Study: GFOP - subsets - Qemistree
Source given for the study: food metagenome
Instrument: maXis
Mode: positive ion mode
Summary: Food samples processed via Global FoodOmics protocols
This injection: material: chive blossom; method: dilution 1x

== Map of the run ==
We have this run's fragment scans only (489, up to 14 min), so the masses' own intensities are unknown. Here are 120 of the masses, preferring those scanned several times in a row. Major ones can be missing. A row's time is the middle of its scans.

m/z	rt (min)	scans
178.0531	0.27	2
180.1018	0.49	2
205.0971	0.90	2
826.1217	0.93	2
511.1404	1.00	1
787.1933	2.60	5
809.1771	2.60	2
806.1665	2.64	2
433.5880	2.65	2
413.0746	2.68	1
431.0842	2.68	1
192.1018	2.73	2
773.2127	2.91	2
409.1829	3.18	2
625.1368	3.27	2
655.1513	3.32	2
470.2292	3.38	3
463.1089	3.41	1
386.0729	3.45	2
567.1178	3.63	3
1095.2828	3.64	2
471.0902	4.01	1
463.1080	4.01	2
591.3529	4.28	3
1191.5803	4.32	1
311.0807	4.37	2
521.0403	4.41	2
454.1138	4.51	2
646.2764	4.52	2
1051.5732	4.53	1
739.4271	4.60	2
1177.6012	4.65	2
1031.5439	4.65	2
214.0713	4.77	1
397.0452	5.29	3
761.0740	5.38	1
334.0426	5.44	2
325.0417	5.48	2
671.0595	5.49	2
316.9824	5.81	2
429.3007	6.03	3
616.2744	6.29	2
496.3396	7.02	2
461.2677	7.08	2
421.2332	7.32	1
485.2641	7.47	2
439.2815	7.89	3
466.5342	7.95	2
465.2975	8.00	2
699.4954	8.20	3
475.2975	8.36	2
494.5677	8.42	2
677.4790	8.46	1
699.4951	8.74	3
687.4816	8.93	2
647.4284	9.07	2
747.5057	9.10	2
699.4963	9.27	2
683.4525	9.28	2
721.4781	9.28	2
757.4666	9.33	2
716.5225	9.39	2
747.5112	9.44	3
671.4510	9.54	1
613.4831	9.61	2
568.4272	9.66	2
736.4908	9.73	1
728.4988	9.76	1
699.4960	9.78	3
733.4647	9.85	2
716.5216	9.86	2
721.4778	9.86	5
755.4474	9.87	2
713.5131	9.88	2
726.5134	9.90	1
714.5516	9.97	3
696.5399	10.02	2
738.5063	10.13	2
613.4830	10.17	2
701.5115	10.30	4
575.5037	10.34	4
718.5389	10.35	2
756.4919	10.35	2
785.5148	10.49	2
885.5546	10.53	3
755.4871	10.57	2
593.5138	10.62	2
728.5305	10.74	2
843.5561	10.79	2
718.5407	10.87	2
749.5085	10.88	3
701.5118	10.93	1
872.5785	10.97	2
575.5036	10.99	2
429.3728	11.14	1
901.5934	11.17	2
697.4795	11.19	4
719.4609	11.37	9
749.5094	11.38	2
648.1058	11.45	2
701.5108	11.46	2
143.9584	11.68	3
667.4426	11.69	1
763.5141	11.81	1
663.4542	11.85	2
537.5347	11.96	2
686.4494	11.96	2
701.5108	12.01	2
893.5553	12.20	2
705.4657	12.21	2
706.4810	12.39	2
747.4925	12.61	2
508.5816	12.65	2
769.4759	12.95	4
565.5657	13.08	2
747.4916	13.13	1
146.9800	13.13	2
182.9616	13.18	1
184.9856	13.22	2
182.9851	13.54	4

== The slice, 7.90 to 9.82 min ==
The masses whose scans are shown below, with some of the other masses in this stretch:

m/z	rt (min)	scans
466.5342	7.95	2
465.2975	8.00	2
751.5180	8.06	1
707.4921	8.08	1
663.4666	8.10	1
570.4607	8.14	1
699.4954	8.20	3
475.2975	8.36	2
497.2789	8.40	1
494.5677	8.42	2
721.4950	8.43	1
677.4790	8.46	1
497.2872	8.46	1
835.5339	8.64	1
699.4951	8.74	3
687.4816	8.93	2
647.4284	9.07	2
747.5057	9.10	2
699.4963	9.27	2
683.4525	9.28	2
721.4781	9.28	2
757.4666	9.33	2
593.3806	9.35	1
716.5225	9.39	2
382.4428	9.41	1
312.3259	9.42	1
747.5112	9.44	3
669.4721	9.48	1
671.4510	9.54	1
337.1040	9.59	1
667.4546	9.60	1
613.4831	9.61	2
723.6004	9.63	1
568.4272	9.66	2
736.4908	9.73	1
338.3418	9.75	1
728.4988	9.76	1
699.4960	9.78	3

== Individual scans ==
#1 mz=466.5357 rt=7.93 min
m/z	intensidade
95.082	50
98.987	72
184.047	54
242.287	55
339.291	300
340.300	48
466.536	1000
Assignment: Ion formula probably C32H68N+. This scan alone may not settle the call.

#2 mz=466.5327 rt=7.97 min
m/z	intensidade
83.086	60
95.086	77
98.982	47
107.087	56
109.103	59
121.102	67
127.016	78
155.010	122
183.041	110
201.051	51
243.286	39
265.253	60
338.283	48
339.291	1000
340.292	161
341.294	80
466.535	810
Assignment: Ion formula probably C32H68N+. This scan alone may not settle the call. Much of the strong signal is not assigned to this ion.

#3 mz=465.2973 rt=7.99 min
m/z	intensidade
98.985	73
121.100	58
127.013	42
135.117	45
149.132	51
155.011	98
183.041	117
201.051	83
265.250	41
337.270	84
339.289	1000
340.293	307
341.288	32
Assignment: [M+H]+ of C23H45O7P; a weak lead is CCCCCCCCC=CCCCCCCCC(=O)OCC(O)COP(=O)(O)OCC or something close to it. Estimated probability 0.51. Class: Glycerophospholipids. This ion alone may not settle the call.
Peaks: m/z 135.117 C10H15+; m/z 149.132 C11H17+; m/z 155.011 C3H8O5P+; m/z 183.041 C5H12O5P+; m/z 339.289 C21H39O3+

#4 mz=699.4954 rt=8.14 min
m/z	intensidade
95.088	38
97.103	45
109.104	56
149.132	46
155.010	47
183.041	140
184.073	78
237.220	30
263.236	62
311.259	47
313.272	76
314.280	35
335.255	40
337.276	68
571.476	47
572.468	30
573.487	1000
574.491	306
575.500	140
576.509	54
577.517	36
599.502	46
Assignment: C39H72O8P+; most likely C39H71O8P as [M+H]+. No structure assigned. Estimated probability 0.94. Class: Glycerophospholipids.
Peaks: m/z 149.132 C11H17+; m/z 155.010 C3H8O5P+; m/z 183.041 C5H12O5P+; m/z 263.236 C18H31O+; m/z 311.259 C19H35O3+; m/z 573.487 C37H65O4+; m/z 599.502 C39H67O4+

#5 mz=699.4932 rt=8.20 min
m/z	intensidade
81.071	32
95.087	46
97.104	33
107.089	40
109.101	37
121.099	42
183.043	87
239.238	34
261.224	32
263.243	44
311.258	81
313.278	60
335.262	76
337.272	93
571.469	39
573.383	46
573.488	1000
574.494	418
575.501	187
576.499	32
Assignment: [M+H]+ of C39H71O8P; a weak lead is CCC=CCC=CCC=CCCCCCCCC(=O)OC(COC(=O)CCCCCCCCCCCCCCC)COP(=O)(O)OCC or something close to it. Estimated probability 0.67. Class: Glycerophospholipids.
Peaks: m/z 311.258 C19H35O3+; m/z 337.272 C21H37O3+; m/z 573.488 C37H65O4+; m/z 575.501 C37H67O4+

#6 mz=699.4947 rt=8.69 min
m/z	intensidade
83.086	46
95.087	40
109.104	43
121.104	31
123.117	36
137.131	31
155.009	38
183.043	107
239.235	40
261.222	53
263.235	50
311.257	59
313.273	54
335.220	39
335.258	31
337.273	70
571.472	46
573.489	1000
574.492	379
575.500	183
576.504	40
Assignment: [M+H]+ of C39H71O8P; a weak lead is CCC=CCC=CCC=CCCCCCCCC(=O)OC(COC(=O)CCCCCCCCCCCCCCC)COP(=O)(O)OCC or something close to it. Estimated probability 0.66. Class: Glycerophospholipids.
Peaks: m/z 83.086 C6H11+; m/z 261.222 C18H29O+; m/z 311.257 C19H35O3+; m/z 313.273 C19H37O3+; m/z 337.273 C21H37O3+; m/z 571.472 C37H63O4+; m/z 573.489 C37H65O4+

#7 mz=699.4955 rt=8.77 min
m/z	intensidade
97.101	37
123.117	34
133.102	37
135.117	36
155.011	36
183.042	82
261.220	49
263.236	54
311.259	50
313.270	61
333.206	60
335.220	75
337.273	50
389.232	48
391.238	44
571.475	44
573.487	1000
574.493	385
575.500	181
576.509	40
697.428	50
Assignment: [M+H]+ of C39H71O8P; a weak lead is CCC=CCC=CCC=CCCCCCCCC(=O)OC(COC(=O)CCCCCCCCCCCCCCC)COP(=O)(O)OCC or something close to it. Estimated probability 0.66. Class: Glycerophospholipids.
Peaks: m/z 183.042 C5H12O5P+; m/z 261.220 C18H29O+; m/z 263.236 C18H31O+; m/z 311.259 C19H35O3+; m/z 333.206 C20H29O4+; m/z 335.220 C20H31O4+; m/z 337.273 C21H37O3+; m/z 389.232 C16H38O8P+; m/z 571.475 C37H63O4+; m/z 573.487 C37H65O4+

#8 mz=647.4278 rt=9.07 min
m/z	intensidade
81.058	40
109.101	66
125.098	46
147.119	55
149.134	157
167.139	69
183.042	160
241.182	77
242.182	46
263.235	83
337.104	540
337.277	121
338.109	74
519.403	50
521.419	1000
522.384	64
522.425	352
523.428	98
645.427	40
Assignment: C34H64O9P+; most likely C34H63O9P as [M+H]+. No structure assigned. Estimated probability 0.73.
Ranked candidates for C34H63O9P [M+H]+: CCCCCC=CCC=CCCCCCCCC(=O)OC(COC(=O)CCCCCCCCCCO)COP(=O)(O)OCC (in silico) (0.11); CCCCCC=CCC=CCCCCCCCC(=O)OCC(COP(=O)(O)OCC)OC(=O)CCCCCCCCCCO (in silico) (0.05); other (0.84)
Peaks: m/z 109.101 C8H13+; m/z 183.042 C5H12O5P+; m/z 337.104 C13H22O8P+; m/z 519.403 C32H55O5+; m/z 521.419 C32H57O5+

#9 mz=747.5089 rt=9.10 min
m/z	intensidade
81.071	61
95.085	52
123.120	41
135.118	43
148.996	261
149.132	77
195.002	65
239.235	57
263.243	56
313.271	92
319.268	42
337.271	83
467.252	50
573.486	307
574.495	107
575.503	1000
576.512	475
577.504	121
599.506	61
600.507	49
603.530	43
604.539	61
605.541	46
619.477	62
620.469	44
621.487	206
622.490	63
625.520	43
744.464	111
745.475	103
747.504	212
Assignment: Low-mass fragments fit 149.132 C11H17+, 95.085 C7H11+, 81.071 C6H9+. No formula scored well. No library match.

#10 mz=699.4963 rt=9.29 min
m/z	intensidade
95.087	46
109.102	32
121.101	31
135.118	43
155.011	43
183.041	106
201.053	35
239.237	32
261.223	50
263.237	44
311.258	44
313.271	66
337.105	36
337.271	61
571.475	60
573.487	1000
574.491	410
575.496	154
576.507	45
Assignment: C39H72O8P+; most likely C39H71O8P as [M+H]+. No structure assigned. Estimated probability 0.94.
Peaks: m/z 135.118 C10H15+; m/z 155.011 C3H8O5P+; m/z 183.041 C5H12O5P+; m/z 263.237 C18H31O+; m/z 311.258 C19H35O3+; m/z 571.475 C37H63O4+; m/z 573.487 C37H65O4+

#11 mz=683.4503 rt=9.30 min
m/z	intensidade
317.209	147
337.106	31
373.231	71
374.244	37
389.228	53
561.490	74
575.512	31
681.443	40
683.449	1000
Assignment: Ion formula probably C39H64NaO8+. Estimated probability 0.53.
Peaks: m/z 317.209 C18H30NaO3+; m/z 389.228 C21H34NaO5+

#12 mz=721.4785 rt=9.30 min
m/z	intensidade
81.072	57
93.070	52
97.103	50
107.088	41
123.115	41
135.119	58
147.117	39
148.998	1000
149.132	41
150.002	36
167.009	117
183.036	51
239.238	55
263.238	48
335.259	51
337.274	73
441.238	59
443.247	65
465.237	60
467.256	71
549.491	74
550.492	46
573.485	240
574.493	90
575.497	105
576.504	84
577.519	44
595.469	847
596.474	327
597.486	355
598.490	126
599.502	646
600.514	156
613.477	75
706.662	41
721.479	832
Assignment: Elutes with scan 10, and together they fit one molecule, C39H71O8P, as [M+H]+ there and [M+Na]+ here. [M+Na]+ of C39H71O8P: CCC=CCC=CCC=CCCCCCCCC(=O)OC(COC(=O)CCCCCCCCCCCCCCC)COP(=O)(O)OCC, or an isomer much like it. Estimated probability 0.92. Class: Glycerophospholipids.
Ranked candidates for C39H71O8P [M+Na]+: CCC=CCC=CCC=CCCCCCCCC(=O)OC(COC(=O)CCCCCCCCCCCCCCC)COP(=O)(O)OCC (0.22); CCCC=CCC=CCCCCCCCC(=O)OC(COC(=O)CCCCCCCC=CCCCCCCCC)COP(=O)(O)OCC (0.04); CCC=CCC=CCC=CCCCCCCCCCC(=O)OC(COC(=O)CCCCCCCCCCCCC)COP(=O)(O)OCC (0.03); other (0.71)
Peaks: m/z 93.070 C7H9+; m/z 148.998 C2H7NaO4P+; m/z 149.132 C11H17+; m/z 239.238 C16H31O+; m/z 263.238 C18H31O+; m/z 335.259 C21H35O3+; m/z 337.274 C21H37O3+; m/z 465.237 C23H39NaO6P+; m/z 467.256 C25H40O6P+; m/z 573.485 C35H66NaO4+; m/z 597.486 C37H66NaO4+; m/z 599.502 C37H68NaO4+; m/z 721.479 precursor

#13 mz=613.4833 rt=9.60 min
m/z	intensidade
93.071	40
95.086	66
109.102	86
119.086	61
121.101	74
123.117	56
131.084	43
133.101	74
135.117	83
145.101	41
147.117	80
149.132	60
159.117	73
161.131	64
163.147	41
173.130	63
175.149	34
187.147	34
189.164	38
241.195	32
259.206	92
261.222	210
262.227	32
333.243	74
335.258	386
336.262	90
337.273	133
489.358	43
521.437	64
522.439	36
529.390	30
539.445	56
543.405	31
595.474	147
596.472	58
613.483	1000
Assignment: Composition C39H65O5+; not identified further. Estimated probability 1.00. Class: Glycerolipids.
Peaks: m/z 95.086 C7H11+; m/z 109.102 C8H13+; m/z 119.086 C9H11+; m/z 121.101 C9H13+; m/z 123.117 C9H15+; m/z 133.101 C10H13+; m/z 135.117 C10H15+; m/z 145.101 C11H13+; m/z 147.117 C11H15+; m/z 149.132 C11H17+; m/z 159.117 C12H15+; m/z 163.147 C12H19+; m/z 175.149 C13H19+; m/z 189.164 C14H21+; m/z 241.195 C18H25+; m/z 259.206 C18H27O+; m/z 261.222 C18H29O+; m/z 333.243 C21H33O3+; m/z 335.258 C21H35O3+; m/z 337.273 C21H37O3+; m/z 489.358 C30H49O5+; m/z 521.437 C36H57O2+; m/z 529.390 C33H53O5+; m/z 539.445 C36H59O3+; m/z 543.405 C34H55O5+; m/z 595.474 C39H63O4+; m/z 613.483 precursor

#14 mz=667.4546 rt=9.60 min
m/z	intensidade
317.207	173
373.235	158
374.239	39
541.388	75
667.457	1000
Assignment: Ion formula probably C39H64NaO7+. Estimated probability 0.87.
Ranked candidates for C39H64O7 [M+Na]+: DG(9D3/9D3/0:0), CCCc1oc(CCCCCCCCC(=O)OCC(CO)OC(=O)CCCCCCCCc2oc(CCC)c(C)c2C)c(C)c1C (0.11); other (0.89)
Peaks: m/z 317.207 C18H30NaO3+; m/z 373.235 C21H34NaO4+; m/z 667.457 precursor

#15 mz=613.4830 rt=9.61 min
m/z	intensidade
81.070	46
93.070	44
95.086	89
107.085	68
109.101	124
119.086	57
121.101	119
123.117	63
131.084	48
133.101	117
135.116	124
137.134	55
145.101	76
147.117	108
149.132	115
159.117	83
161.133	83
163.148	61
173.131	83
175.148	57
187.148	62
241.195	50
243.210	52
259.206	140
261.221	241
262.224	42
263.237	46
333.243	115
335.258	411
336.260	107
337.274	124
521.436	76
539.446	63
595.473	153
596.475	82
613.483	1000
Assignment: Composition C39H65O5+; not identified further. Estimated probability 1.00. Class: Glycerolipids.
Peaks: m/z 81.070 C6H9+; m/z 93.070 C7H9+; m/z 95.086 C7H11+; m/z 107.085 C8H11+; m/z 109.101 C8H13+; m/z 119.086 C9H11+; m/z 121.101 C9H13+; m/z 123.117 C9H15+; m/z 133.101 C10H13+; m/z 135.116 C10H15+; m/z 145.101 C11H13+; m/z 147.117 C11H15+; m/z 149.132 C11H17+; m/z 159.117 C12H15+; m/z 161.133 C12H17+; m/z 163.148 C12H19+; m/z 175.148 C13H19+; m/z 187.148 C14H19+; m/z 241.195 C18H25+; m/z 243.210 C18H27+; m/z 259.206 C18H27O+; m/z 261.221 C18H29O+; m/z 263.237 C18H31O+; m/z 333.243 C21H33O3+; m/z 335.258 C21H35O3+; m/z 337.274 C21H37O3+; m/z 521.436 C36H57O2+; m/z 539.446 C36H59O3+; m/z 595.473 C39H63O4+; m/z 613.483 precursor

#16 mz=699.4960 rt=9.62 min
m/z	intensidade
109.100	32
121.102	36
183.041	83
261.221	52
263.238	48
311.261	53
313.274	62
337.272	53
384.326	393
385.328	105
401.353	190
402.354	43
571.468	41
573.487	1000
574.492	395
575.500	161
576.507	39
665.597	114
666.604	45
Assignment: Ion formula probably C39H72O8P+. This ion alone may not settle the call. Estimated probability 0.57.
Peaks: m/z 183.041 C5H12O5P+; m/z 261.221 C18H29O+; m/z 263.238 C18H31O+; m/z 313.274 C19H37O3+; m/z 573.487 C37H65O4+

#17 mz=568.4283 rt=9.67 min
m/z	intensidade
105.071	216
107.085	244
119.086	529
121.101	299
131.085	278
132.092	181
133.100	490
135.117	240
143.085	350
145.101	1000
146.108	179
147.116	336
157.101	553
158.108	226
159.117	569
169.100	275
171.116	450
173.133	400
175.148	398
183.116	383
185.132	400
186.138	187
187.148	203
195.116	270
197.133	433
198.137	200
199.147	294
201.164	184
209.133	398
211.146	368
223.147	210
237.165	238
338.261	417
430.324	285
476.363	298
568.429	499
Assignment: Low-mass fragments fit 173.133 C13H17+, 171.116 C13H15+, 159.117 C12H15+, 157.101 C12H13+, 147.116 C11H15+, 145.101 C11H13+, 143.085 C11H11+, 135.117 C10H15+, 133.100 C10H13+, 131.085 C10H11+, 121.101 C9H13+, 119.086 C9H11+, 107.085 C8H11+, 105.071 C8H9+. Candidate ion formulas, none certain: C36H59NO2P+, score 0.11. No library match.

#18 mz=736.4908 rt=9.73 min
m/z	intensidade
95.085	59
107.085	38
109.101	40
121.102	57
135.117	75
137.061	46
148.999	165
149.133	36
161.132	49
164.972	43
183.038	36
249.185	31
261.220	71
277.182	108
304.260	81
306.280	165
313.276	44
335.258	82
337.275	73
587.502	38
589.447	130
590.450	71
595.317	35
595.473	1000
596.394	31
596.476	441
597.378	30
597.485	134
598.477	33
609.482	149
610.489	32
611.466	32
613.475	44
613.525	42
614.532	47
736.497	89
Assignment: [M+H]+ of PE 36:6, C41H70NO8P (rule-based lipid annotation). Sum composition; the individual chains are not resolved.
Peaks: m/z 95.085 C7H11+; m/z 109.101 C8H13+; m/z 121.102 C9H13+; m/z 135.117 C10H15+; m/z 137.061 C8H9O2+; m/z 148.999 C4H6O4P+; m/z 161.132 C12H17+; m/z 261.220 C18H29O+; m/z 306.280 C20H36NO+; m/z 335.258 C21H35O3+; m/z 337.275 C21H37O3+; m/z 595.473 C39H63O4+; m/z 597.485 C39H65O4+; m/z 613.475 C39H66O3P+; m/z 736.497 precursor

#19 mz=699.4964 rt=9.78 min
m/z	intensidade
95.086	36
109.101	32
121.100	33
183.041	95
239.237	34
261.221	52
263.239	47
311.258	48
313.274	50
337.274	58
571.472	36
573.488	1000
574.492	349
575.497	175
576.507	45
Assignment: [M+H]+ of C39H71O8P; a weak lead is CCC=CCC=CCC=CCCCCCCCC(=O)OC(COC(=O)CCCCCCCCCCCCCCC)COP(=O)(O)OCC or something close to it. Estimated probability 0.66. Class: Glycerophospholipids.
Peaks: m/z 183.041 C5H12O5P+; m/z 261.221 C18H29O+; m/z 311.258 C19H35O3+; m/z 313.274 C19H37O3+; m/z 337.274 C21H37O3+; m/z 573.488 C37H65O4+

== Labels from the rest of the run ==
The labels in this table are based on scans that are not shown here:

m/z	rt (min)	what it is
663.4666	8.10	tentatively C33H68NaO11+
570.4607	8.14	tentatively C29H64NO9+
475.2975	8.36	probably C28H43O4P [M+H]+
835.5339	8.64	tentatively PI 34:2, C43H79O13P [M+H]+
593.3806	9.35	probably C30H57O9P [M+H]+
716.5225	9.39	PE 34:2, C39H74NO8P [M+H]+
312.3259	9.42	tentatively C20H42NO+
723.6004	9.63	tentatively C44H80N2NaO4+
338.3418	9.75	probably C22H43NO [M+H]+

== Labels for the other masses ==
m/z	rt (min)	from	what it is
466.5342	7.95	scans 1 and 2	tentatively C32H68N+
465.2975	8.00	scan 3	tentatively CCCCCCCCC=CCCCCCCCC(=O)OCC(O)COP(=O)(O)OCC or an isomer, C23H45O7P [M+H]+
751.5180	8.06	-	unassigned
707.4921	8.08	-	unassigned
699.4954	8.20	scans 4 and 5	tentatively CCC=CCC=CCC=CCCCCCCCC(=O)OC(COC(=O)CCCCCCCCCCCCCCC)COP(=O)(O)OCC or an isomer, C39H71O8P [M+H]+
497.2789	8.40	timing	probably [M+Na]+ of the molecule that gives 475.2975 (C28H43O4P)
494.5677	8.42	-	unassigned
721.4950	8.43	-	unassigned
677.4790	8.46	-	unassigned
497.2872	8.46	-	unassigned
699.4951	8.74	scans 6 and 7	tentatively CCC=CCC=CCC=CCCCCCCCC(=O)OC(COC(=O)CCCCCCCCCCCCCCC)COP(=O)(O)OCC or an isomer, C39H71O8P [M+H]+
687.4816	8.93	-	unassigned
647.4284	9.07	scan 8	probably C34H63O9P [M+H]+
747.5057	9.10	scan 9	unassigned
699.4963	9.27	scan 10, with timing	probably [M+H]+ of the molecule that gives 721.4781 (C39H71O8P)
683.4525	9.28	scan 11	tentatively C39H64NaO8+
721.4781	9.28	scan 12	CCC=CCC=CCC=CCCCCCCCC(=O)OC(COC(=O)CCCCCCCCCCCCCCC)COP(=O)(O)OCC or an isomer, C39H71O8P [M+Na]+
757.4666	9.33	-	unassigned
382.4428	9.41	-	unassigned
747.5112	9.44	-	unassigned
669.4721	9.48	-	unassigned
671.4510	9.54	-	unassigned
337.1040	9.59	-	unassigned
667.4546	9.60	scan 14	tentatively C39H64NaO7+
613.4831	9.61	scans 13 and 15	C39H65O5+
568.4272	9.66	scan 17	unassigned
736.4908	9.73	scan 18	PE 36:6, C41H70NO8P [M+H]+
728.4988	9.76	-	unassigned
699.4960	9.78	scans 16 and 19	tentatively CCC=CCC=CCC=CCCCCCCCC(=O)OC(COC(=O)CCCCCCCCCCCCCCC)COP(=O)(O)OCC or an isomer, C39H71O8P [M+H]+

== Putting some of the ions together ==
- At 8.36 min, 2 masses probably come from one molecule, C28H43O4P: 475.2975 [M+H]+ and 497.2789 [M+Na]+.
- At 9.28 min, 2 masses probably come from one molecule, CCC=CCC=CCC=CCCCCCCCC(=O)OC(COC(=O)CCCCCCCCCCCCCCC)COP(=O)(O)OCC or an isomer (C39H71O8P): 721.4781 [M+Na]+ and 699.4963 [M+H]+.